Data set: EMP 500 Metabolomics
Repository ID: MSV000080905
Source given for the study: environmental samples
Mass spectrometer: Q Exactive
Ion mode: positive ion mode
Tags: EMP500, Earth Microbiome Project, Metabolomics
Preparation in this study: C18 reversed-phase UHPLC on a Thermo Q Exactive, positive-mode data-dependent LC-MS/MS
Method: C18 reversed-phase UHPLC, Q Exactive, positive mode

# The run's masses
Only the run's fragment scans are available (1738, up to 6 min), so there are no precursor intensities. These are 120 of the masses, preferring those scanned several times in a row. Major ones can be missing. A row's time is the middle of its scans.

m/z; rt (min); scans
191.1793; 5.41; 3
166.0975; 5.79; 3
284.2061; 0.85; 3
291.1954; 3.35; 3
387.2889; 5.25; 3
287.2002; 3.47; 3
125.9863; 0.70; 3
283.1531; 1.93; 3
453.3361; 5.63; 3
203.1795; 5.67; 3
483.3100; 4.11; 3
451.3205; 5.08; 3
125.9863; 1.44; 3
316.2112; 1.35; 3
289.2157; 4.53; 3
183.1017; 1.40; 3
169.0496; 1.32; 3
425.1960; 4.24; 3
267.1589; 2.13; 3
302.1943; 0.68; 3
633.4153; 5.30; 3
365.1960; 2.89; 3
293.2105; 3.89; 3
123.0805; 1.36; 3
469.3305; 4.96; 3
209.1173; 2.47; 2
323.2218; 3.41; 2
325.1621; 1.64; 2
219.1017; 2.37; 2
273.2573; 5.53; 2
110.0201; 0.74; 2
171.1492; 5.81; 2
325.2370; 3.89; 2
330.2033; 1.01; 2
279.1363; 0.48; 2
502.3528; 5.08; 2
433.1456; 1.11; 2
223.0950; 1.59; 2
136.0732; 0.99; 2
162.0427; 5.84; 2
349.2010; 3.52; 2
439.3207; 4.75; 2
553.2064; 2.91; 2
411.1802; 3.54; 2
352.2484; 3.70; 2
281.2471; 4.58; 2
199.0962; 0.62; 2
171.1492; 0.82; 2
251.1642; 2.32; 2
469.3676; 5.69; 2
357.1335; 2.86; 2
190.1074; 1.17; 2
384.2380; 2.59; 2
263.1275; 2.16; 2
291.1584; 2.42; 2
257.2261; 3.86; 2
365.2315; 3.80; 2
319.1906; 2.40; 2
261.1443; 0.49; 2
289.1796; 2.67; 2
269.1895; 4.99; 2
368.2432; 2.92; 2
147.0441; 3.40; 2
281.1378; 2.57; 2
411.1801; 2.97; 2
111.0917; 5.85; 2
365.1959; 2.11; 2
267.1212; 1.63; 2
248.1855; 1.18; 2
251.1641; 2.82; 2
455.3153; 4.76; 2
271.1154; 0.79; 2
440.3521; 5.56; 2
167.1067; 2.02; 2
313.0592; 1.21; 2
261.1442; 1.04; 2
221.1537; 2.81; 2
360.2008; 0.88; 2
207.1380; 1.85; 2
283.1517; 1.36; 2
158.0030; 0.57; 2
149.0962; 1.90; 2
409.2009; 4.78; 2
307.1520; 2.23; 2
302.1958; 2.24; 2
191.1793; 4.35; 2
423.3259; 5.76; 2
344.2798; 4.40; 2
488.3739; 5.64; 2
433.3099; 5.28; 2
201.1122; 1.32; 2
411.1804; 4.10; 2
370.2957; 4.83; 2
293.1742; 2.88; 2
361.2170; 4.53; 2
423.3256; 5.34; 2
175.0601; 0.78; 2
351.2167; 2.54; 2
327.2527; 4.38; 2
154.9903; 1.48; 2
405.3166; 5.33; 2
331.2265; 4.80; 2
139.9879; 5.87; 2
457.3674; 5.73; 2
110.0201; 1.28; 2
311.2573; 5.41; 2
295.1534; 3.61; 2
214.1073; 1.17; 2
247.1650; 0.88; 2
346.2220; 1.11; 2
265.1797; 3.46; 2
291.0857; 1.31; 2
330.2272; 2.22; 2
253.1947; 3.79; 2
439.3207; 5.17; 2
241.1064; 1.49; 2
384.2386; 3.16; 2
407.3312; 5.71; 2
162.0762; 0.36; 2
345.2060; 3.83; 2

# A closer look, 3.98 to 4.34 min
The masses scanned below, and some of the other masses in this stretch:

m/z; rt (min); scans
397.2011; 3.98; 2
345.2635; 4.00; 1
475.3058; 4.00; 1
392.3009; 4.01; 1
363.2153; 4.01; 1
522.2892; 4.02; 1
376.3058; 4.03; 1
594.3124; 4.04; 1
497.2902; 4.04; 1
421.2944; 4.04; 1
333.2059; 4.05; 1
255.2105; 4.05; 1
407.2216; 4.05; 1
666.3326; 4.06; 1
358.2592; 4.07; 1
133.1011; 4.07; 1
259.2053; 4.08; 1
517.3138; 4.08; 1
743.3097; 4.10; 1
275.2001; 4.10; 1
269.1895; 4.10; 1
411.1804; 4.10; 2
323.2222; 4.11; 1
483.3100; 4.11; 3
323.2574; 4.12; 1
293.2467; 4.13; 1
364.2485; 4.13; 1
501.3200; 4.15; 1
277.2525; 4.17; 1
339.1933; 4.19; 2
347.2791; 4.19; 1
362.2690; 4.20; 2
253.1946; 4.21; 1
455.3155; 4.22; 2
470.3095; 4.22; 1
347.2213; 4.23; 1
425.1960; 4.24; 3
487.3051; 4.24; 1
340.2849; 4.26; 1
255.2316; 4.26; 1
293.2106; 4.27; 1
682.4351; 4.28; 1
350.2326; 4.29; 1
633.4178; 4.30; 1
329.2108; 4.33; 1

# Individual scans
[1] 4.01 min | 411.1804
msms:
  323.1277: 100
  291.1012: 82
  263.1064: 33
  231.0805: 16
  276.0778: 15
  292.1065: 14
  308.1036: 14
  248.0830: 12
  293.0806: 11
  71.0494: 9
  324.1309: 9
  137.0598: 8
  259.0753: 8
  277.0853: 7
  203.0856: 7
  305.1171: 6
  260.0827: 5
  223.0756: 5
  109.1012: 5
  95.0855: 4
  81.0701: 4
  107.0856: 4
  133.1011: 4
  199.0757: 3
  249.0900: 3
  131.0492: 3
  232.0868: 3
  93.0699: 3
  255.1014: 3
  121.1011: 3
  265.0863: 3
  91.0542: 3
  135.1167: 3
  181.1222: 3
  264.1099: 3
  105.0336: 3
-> Ion C24H27O6+, likely [M+H]+ of C24H26O6; structure open.
Fragment ions:
- 323.1277 C20H19O4+
- 308.1036 C19H16O4+•
- 305.1171 C20H17O3+
- 293.0806 C18H13O4+
- 291.1012 C19H15O3+
- 277.0853 C18H13O3+
- 276.0778 C18H12O3+•
- 263.1064 C18H15O2+
- 248.0830 C17H12O2+•
- 231.0805 C17H11O+
- 223.0756 C15H11O2+
- 203.0856 C16H11+
- 137.0598 C8H9O2+
- 109.1012 C8H13+
- 95.0855 C7H11+
- 81.0701 C6H9+
- 71.0494 C4H7O+

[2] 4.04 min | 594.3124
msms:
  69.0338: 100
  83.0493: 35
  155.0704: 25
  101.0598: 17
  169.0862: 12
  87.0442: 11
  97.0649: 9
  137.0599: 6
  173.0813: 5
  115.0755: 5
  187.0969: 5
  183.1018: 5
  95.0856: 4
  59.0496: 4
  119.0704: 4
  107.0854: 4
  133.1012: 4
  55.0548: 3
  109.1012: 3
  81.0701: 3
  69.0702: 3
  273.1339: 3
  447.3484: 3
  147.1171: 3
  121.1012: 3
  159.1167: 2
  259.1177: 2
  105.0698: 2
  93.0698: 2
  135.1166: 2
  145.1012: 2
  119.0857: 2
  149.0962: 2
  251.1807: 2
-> Ion C27H48NO13+, likely [M+NH4]+ of C27H44O13; structure open. Likely class: Carboxylic acids and derivatives.
Fragment ions:
- 187.0969 C9H15O4+
- 183.1018 C10H15O3+
- 173.0813 C8H13O4+
- 169.0862 C9H13O3+
- 155.0704 C8H11O3+
- 137.0599 C8H9O2+
- 115.0755 C6H11O2+
- 101.0598 C5H9O2+
- 97.0649 C6H9O+
- 95.0856 C7H11+
- 87.0442 C4H7O2+
- 83.0493 C5H7O+
- 69.0338 C4H5O+

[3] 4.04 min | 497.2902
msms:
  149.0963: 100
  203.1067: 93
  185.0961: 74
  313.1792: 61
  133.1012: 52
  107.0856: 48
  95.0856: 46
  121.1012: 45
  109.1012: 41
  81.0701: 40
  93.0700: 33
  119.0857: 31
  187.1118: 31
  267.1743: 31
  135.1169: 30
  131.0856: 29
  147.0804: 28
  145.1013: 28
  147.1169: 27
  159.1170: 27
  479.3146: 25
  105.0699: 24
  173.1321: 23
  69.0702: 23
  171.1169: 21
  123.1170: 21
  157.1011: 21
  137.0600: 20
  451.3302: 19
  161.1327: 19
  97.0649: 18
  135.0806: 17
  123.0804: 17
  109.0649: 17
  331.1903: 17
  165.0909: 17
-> The ion is C30H41O6+.
Fragment ions:
- 331.1903 C20H27O4+
- 313.1792 C20H25O3+
- 267.1743 C19H23O+
- 203.1067 C13H15O2+
- 187.1118 C13H15O+
- 185.0961 C13H13O+
- 171.1169 C13H15+
- 165.0909 C10H13O2+
- 161.1327 C12H17+
- 157.1011 C12H13+
- 149.0963 C10H13O+
- 147.0804 C10H11O+
- 137.0600 C8H9O2+
- 135.0806 C9H11O+
- 123.0804 C8H11O+
- 119.0857 C9H11+
- 109.1012 C8H13+
- 109.0649 C7H9O+
- 107.0856 C8H11+
- 105.0699 C8H9+
- 97.0649 C6H9O+
- 95.0856 C7H11+
- 93.0700 C7H9+
- 81.0701 C6H9+
- 69.0702 C5H9+

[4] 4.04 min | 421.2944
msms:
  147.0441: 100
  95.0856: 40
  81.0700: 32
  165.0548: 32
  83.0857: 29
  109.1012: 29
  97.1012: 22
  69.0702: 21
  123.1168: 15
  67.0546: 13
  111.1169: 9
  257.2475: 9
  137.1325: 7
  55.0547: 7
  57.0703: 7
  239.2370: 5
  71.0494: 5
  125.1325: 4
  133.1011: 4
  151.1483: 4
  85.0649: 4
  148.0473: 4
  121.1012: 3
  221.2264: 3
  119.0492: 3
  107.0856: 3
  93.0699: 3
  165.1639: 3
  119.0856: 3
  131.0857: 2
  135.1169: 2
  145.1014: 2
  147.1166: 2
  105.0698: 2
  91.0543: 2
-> The ion is C25H41O5+.
Fragment ions:
- 257.2475 C16H33O2+
- 239.2370 C16H31O+
- 165.0548 C9H9O3+
- 147.0441 C9H7O2+
- 137.1325 C10H17+
- 125.1325 C9H17+
- 111.1169 C8H15+
- 109.1012 C8H13+
- 97.1012 C7H13+
- 95.0856 C7H11+
- 83.0857 C6H11+
- 81.0700 C6H9+
- 71.0494 C4H7O+
- 69.0702 C5H9+
- 67.0546 C5H7+
- 57.0703 C4H9+
- 55.0547 C4H7+

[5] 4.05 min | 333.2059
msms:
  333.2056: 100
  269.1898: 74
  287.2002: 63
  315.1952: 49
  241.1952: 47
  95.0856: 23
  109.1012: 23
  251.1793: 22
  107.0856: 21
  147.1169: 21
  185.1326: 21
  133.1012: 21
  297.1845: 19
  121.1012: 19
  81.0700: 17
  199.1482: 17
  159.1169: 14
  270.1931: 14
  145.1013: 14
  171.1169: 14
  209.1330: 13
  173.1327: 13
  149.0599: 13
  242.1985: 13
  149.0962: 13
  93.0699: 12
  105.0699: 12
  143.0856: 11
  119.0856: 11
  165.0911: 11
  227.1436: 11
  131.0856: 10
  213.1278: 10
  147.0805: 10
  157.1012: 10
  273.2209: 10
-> Ion C20H29O4+, likely [M+H]+ of C20H28O4; structure open.
Fragment ions:
- 333.2056 C20H29O4+ (precursor)
- 315.1952 C20H27O3+
- 297.1845 C20H25O2+
- 287.2002 C19H27O2+
- 269.1898 C19H25O+
- 251.1793 C19H23+
- 241.1952 C18H25+
- 227.1436 C16H19O+
- 213.1278 C15H17O+
- 199.1482 C15H19+
- 185.1326 C14H17+
- 171.1169 C13H15+
- 165.0911 C10H13O2+
- 157.1012 C12H13+
- 149.0962 C10H13O+
- 149.0599 C9H9O2+
- 147.0805 C10H11O+
- 143.0856 C11H11+
- 119.0856 C9H11+
- 109.1012 C8H13+
- 107.0856 C8H11+
- 105.0699 C8H9+
- 95.0856 C7H11+
- 93.0699 C7H9+
- 81.0700 C6H9+

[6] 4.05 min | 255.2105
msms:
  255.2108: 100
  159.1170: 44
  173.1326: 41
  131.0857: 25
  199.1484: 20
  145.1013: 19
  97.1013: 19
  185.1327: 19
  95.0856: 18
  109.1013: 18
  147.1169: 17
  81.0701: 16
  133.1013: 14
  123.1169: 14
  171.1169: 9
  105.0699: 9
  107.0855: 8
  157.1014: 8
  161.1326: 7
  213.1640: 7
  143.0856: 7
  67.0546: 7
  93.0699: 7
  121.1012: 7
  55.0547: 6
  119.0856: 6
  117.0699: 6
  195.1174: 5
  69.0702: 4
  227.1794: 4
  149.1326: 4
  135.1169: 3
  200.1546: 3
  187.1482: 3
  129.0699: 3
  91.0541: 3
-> The ion is C19H27+. Likely class: Steroids and steroid derivatives. May be an in-source fragment.
Fragment ions:
- 255.2108 C19H27+ (precursor)
- 227.1794 C17H23+
- 213.1640 C16H21+
- 199.1484 C15H19+
- 187.1482 C14H19+
- 185.1327 C14H17+
- 171.1169 C13H15+
- 161.1326 C12H17+
- 157.1014 C12H13+
- 149.1326 C11H17+
- 143.0856 C11H11+
- 129.0699 C10H9+
- 119.0856 C9H11+
- 117.0699 C9H9+
- 109.1013 C8H13+
- 107.0855 C8H11+
- 105.0699 C8H9+
- 97.1013 C7H13+
- 95.0856 C7H11+
- 93.0699 C7H9+
- 91.0541 C7H7+
- 81.0701 C6H9+
- 69.0702 C5H9+
- 67.0546 C5H7+
- 55.0547 C4H7+

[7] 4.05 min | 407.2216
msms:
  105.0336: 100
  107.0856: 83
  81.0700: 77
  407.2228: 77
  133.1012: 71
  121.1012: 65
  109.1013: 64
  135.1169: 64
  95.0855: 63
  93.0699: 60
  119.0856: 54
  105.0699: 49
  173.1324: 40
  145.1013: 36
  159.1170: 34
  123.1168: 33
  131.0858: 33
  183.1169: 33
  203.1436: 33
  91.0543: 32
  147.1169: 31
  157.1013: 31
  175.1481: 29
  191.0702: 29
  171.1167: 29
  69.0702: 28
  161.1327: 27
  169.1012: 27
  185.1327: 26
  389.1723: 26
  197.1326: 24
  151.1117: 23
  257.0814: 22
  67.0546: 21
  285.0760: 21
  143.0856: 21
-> Ranked ion formulas (unconfirmed): C26H31O4+ 0.86. Under C26H31O4+: fragment formulas: 257.0814 C15H13O4+, 203.1436 C14H19O+, 197.1326 C15H17+, 191.0702 C11H11O3+, 185.1327 C14H17+, 183.1169 C14H15+, 175.1481 C13H19+, 171.1167 C13H15+, 169.1012 C13H13+, 161.1327 C12H17+, 157.1013 C12H13+, 151.1117 C10H15O+, 143.0856 C11H11+, 119.0856 C9H11+, 109.1013 C8H13+, 107.0856 C8H11+, 105.0699 C8H9+, 105.0336 C7H5O+, 95.0855 C7H11+, 93.0699 C7H9+, 91.0543 C7H7+, 81.0700 C6H9+, 69.0702 C5H9+, 67.0546 C5H7+. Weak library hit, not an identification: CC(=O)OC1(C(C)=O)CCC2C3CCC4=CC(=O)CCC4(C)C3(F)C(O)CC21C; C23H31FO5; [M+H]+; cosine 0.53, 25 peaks.

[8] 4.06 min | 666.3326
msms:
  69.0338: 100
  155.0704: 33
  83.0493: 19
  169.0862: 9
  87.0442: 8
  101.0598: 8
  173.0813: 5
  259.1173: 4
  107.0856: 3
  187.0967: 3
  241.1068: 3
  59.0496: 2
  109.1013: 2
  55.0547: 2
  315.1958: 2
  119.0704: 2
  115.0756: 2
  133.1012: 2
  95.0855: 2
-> Ion C30H52NO15+, likely [M+NH4]+ of C30H48O15; structure open. Likely class: Carboxylic acids and derivatives.
Fragment ions:
- 259.1173 C12H19O6+
- 173.0813 C8H13O4+
- 169.0862 C9H13O3+
- 155.0704 C8H11O3+
- 101.0598 C5H9O2+
- 87.0442 C4H7O2+
- 83.0493 C5H7O+
- 69.0338 C4H5O+

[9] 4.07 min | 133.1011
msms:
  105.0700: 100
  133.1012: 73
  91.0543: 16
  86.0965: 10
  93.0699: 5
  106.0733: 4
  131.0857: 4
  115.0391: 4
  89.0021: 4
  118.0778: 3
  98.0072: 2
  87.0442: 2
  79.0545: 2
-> The ion is C10H13+.
Fragment ions:
- 105.0700 C8H9+
- 93.0699 C7H9+
- 91.0543 C7H7+

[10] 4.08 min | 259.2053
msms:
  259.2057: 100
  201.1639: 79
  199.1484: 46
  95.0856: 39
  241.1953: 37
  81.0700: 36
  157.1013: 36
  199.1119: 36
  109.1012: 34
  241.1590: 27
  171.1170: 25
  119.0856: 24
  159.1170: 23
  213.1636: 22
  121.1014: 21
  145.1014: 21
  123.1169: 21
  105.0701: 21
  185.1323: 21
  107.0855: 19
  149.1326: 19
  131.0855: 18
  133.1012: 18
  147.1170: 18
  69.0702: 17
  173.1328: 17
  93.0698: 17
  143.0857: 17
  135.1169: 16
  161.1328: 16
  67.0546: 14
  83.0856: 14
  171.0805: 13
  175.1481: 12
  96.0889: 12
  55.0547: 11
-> The ion is C18H27O+.
Fragment ions:
- 259.2057 C18H27O+ (precursor)
- 241.1953 C18H25+
- 213.1636 C16H21+
- 201.1639 C15H21+
- 199.1484 C15H19+
- 185.1323 C14H17+
- 175.1481 C13H19+
- 171.1170 C13H15+
- 161.1328 C12H17+
- 157.1013 C12H13+
- 149.1326 C11H17+
- 143.0857 C11H11+
- 119.0856 C9H11+
- 109.1012 C8H13+
- 107.0855 C8H11+
- 105.0701 C8H9+
- 95.0856 C7H11+
- 93.0698 C7H9+
- 83.0856 C6H11+
- 81.0700 C6H9+
- 69.0702 C5H9+
- 67.0546 C5H7+
- 55.0547 C4H7+

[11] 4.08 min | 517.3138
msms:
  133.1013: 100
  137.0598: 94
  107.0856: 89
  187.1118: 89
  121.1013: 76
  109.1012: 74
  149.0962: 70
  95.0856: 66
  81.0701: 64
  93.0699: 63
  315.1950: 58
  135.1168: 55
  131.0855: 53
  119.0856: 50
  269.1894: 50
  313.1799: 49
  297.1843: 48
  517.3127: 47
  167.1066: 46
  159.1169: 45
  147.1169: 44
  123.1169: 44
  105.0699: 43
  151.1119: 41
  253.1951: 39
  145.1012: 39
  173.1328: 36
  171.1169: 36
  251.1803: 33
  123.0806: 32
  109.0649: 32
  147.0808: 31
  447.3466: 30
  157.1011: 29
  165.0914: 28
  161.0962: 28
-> The ion is C30H45O7+. Another ion of the same compound would help confirm this.
Fragment ions:
- 517.3127 C30H45O7+ (precursor)
- 315.1950 C20H27O3+
- 313.1799 C20H25O3+
- 297.1843 C20H25O2+
- 269.1894 C19H25O+
- 253.1951 C19H25+
- 251.1803 C19H23+
- 187.1118 C13H15O+
- 171.1169 C13H15+
- 167.1066 C10H15O2+
- 165.0914 C10H13O2+
- 161.0962 C11H13O+
- 157.1011 C12H13+
- 151.1119 C10H15O+
- 149.0962 C10H13O+
- 147.0808 C10H11O+
- 137.0598 C8H9O2+
- 123.0806 C8H11O+
- 119.0856 C9H11+
- 109.1012 C8H13+
- 109.0649 C7H9O+
- 107.0856 C8H11+
- 105.0699 C8H9+
- 95.0856 C7H11+
- 93.0699 C7H9+
- 81.0701 C6H9+

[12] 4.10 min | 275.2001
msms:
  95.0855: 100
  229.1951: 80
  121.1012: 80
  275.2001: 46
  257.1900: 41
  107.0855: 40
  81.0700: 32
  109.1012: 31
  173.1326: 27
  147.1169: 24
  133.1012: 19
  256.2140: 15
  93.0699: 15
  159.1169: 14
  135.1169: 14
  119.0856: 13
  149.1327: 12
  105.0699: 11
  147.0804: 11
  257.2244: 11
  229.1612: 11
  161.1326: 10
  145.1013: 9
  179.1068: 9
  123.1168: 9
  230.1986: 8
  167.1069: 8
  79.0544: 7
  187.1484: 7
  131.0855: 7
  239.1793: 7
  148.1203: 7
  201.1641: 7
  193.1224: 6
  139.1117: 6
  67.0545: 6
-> The ion is C18H27O2+.
Fragment ions:
- 275.2001 C18H27O2+ (precursor)
- 257.1900 C18H25O+
- 239.1793 C18H23+
- 229.1951 C17H25+
- 201.1641 C15H21+
- 193.1224 C12H17O2+
- 187.1484 C14H19+
- 179.1068 C11H15O2+
- 167.1069 C10H15O2+
- 161.1326 C12H17+
- 149.1327 C11H17+
- 147.0804 C10H11O+
- 139.1117 C9H15O+
- 119.0856 C9H11+
- 109.1012 C8H13+
- 107.0855 C8H11+
- 105.0699 C8H9+
- 95.0855 C7H11+
- 93.0699 C7H9+
- 81.0700 C6H9+
- 79.0544 C6H7+
- 67.0545 C5H7+

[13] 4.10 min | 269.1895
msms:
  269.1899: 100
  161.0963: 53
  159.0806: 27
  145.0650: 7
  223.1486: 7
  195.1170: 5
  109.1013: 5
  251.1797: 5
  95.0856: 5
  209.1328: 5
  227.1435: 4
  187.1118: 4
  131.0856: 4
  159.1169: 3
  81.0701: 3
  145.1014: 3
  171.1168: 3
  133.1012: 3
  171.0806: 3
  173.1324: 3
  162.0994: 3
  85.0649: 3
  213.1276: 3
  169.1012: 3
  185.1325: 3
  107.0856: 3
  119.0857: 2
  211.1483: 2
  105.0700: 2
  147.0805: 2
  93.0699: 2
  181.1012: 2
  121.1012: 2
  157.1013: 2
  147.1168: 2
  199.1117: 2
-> The ion is C19H25O+.
Fragment ions:
- 269.1899 C19H25O+ (precursor)
- 251.1797 C19H23+
- 227.1435 C16H19O+
- 223.1486 C17H19+
- 213.1276 C15H17O+
- 209.1328 C16H17+
- 195.1170 C15H15+
- 187.1118 C13H15O+
- 185.1325 C14H17+
- 171.1168 C13H15+
- 171.0806 C12H11O+
- 169.1012 C13H13+
- 161.0963 C11H13O+
- 159.0806 C11H11O+
- 145.0650 C10H9O+
- 119.0857 C9H11+
- 109.1013 C8H13+
- 107.0856 C8H11+
- 95.0856 C7H11+
- 85.0649 C5H9O+
- 81.0701 C6H9+

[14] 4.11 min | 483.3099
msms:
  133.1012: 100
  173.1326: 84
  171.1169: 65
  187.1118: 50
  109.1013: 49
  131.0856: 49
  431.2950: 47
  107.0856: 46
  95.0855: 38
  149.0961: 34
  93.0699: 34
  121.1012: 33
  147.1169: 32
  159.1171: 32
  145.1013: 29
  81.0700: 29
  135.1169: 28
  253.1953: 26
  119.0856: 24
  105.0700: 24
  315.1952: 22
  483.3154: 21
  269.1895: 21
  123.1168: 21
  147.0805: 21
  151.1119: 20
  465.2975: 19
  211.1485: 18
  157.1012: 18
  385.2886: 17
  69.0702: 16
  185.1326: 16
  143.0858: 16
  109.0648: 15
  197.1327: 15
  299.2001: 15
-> Ion formula probably C30H43O5+. Another ion of the same compound would help confirm this.
Fragment ions:
- 483.3154 C30H43O5+ (precursor)
- 385.2886 C29H37+
- 315.1952 C20H27O3+
- 299.2001 C20H27O2+
- 269.1895 C19H25O+
- 253.1953 C19H25+
- 211.1485 C16H19+
- 197.1327 C15H17+
- 187.1118 C13H15O+
- 185.1326 C14H17+
- 171.1169 C13H15+
- 157.1012 C12H13+
- 151.1119 C10H15O+
- 149.0961 C10H13O+
- 147.0805 C10H11O+
- 143.0858 C11H11+
- 119.0856 C9H11+
- 109.1013 C8H13+
- 109.0648 C7H9O+
- 107.0856 C8H11+
- 105.0700 C8H9+
- 95.0855 C7H11+
- 93.0699 C7H9+
- 81.0700 C6H9+
- 69.0702 C5H9+

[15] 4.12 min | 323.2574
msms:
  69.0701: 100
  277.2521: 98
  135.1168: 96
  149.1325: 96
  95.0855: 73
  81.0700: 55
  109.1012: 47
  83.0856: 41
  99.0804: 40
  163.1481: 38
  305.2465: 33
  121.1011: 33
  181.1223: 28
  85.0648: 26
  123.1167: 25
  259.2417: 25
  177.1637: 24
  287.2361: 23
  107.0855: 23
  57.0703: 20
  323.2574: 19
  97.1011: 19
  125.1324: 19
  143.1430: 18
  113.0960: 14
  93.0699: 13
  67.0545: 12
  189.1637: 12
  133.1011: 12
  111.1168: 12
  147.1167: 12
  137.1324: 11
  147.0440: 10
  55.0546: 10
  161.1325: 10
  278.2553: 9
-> The ion is C20H35O3+. Likely class: Prenol lipids.
Fragment ions:
- 323.2574 C20H35O3+ (precursor)
- 305.2465 C20H33O2+
- 287.2361 C20H31O+
- 277.2521 C19H33O+
- 259.2417 C19H31+
- 189.1637 C14H21+
- 181.1223 C11H17O2+
- 177.1637 C13H21+
- 163.1481 C12H19+
- 161.1325 C12H17+
- 149.1325 C11H17+
- 143.1430 C9H19O+
- 137.1324 C10H17+
- 125.1324 C9H17+
- 113.0960 C7H13O+
- 111.1168 C8H15+
- 109.1012 C8H13+
- 107.0855 C8H11+
- 99.0804 C6H11O+
- 97.1011 C7H13+
- 95.0855 C7H11+
- 93.0699 C7H9+
- 85.0648 C5H9O+
- 83.0856 C6H11+
- 81.0700 C6H9+
- 69.0701 C5H9+
- 67.0545 C5H7+
- 57.0703 C4H9+
- 55.0546 C4H7+

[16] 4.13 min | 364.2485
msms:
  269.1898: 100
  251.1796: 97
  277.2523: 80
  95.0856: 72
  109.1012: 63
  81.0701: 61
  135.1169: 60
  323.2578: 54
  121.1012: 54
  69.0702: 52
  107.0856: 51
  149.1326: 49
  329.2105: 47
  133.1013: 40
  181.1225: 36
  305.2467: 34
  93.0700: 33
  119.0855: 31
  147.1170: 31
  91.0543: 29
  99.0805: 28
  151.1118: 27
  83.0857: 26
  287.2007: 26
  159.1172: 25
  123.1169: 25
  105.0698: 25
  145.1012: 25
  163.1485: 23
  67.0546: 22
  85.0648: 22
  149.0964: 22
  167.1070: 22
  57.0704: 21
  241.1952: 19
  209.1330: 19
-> The ion is C21H34NO4+.
Fragment ions:
- 329.2105 C21H29O3+
- 305.2467 C20H33O2+
- 287.2007 C19H27O2+
- 277.2523 C19H33O+
- 269.1898 C19H25O+
- 251.1796 C19H23+
- 241.1952 C18H25+
- 181.1225 C11H17O2+
- 167.1070 C10H15O2+
- 163.1485 C12H19+
- 151.1118 C10H15O+
- 149.1326 C11H17+
- 149.0964 C10H13O+
- 119.0855 C9H11+
- 109.1012 C8H13+
- 107.0856 C8H11+
- 105.0698 C8H9+
- 99.0805 C6H11O+
- 95.0856 C7H11+
- 93.0700 C7H9+
- 91.0543 C7H7+
- 85.0648 C5H9O+
- 83.0857 C6H11+
- 81.0701 C6H9+
- 69.0702 C5H9+
- 67.0546 C5H7+
- 57.0704 C4H9+

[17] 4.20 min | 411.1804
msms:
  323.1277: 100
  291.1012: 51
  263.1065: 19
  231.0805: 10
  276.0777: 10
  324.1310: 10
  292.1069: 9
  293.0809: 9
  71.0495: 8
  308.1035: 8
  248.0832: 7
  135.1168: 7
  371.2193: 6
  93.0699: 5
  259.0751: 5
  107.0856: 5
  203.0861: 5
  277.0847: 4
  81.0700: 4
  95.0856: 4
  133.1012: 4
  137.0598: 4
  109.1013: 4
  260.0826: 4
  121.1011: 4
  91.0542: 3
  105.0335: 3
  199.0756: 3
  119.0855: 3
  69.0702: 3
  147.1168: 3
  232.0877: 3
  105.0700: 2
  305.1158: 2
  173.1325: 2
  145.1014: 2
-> Ion C24H27O6+, likely [M+H]+ of C24H26O6; structure open.
Fragment ions:
- 323.1277 C20H19O4+
- 293.0809 C18H13O4+
- 291.1012 C19H15O3+
- 277.0847 C18H13O3+
- 263.1065 C18H15O2+
- 231.0805 C17H11O+
- 203.0861 C16H11+
- 137.0598 C8H9O2+
- 109.1013 C8H13+
- 107.0856 C8H11+
- 95.0856 C7H11+
- 93.0699 C7H9+
- 81.0700 C6H9+
- 71.0495 C4H7O+

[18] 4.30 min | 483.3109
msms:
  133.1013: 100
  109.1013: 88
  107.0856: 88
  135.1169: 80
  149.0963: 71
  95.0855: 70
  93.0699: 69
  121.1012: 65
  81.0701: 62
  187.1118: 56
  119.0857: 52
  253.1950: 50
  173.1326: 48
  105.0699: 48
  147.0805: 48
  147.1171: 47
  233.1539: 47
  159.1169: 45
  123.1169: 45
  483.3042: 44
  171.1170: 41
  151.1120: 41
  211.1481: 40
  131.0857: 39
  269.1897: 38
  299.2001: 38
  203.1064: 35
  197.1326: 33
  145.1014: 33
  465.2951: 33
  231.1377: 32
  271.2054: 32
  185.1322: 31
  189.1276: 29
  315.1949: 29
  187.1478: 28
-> Ion formula probably C30H43O5+. The call may need more than this one scan.
Fragment ions:
- 315.1949 C20H27O3+
- 299.2001 C20H27O2+
- 271.2054 C19H27O+
- 269.1897 C19H25O+
- 253.1950 C19H25+
- 233.1539 C15H21O2+
- 231.1377 C15H19O2+
- 211.1481 C16H19+
- 203.1064 C13H15O2+
- 197.1326 C15H17+
- 189.1276 C13H17O+
- 187.1478 C14H19+
- 187.1118 C13H15O+
- 185.1322 C14H17+
- 171.1170 C13H15+
- 151.1120 C10H15O+
- 149.0963 C10H13O+
- 147.0805 C10H11O+
- 119.0857 C9H11+
- 109.1013 C8H13+
- 107.0856 C8H11+
- 105.0699 C8H9+
- 95.0855 C7H11+
- 93.0699 C7H9+
- 81.0701 C6H9+

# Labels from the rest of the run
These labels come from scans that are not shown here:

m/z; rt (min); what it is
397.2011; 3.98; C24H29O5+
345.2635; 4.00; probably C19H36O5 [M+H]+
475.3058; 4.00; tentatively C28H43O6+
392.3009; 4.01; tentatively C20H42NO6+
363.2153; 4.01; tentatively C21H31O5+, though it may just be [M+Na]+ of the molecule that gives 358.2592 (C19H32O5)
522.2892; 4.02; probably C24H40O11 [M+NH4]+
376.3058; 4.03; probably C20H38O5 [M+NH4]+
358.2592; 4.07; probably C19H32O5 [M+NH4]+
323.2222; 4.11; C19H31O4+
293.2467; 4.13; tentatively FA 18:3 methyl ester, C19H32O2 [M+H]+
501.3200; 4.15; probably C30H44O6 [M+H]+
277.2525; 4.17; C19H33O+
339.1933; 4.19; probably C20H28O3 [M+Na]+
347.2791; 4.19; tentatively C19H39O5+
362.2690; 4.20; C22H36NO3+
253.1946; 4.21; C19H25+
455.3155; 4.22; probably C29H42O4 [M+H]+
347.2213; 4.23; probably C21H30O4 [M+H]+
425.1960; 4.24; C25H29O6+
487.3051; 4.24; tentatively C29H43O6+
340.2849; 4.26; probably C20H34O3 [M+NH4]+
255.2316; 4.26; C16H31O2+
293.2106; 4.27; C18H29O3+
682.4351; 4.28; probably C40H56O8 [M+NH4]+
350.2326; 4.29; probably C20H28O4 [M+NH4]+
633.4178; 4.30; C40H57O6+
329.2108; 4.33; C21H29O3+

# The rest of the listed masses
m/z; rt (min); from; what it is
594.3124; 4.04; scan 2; probably C27H44O13 [M+NH4]+
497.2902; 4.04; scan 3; C30H41O6+
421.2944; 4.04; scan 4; C25H41O5+
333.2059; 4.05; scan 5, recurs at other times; probably C20H28O4 [M+H]+ (perhaps background, or a peak's tail)
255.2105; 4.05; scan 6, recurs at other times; C19H27+ (perhaps background, or a peak's tail)
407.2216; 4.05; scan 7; unknown
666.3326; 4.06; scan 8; probably C30H48O15 [M+NH4]+
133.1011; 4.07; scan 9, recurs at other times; C10H13+ (perhaps background, or a peak's tail)
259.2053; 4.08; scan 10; C18H27O+
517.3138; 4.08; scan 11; probably C30H45O7+
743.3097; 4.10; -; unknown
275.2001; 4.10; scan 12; C18H27O2+
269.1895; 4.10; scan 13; C19H25O+
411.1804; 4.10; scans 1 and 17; probably C24H26O6 [M+H]+
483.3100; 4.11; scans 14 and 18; tentatively C30H43O5+
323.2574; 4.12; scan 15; C20H35O3+
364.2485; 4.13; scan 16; C21H34NO4+
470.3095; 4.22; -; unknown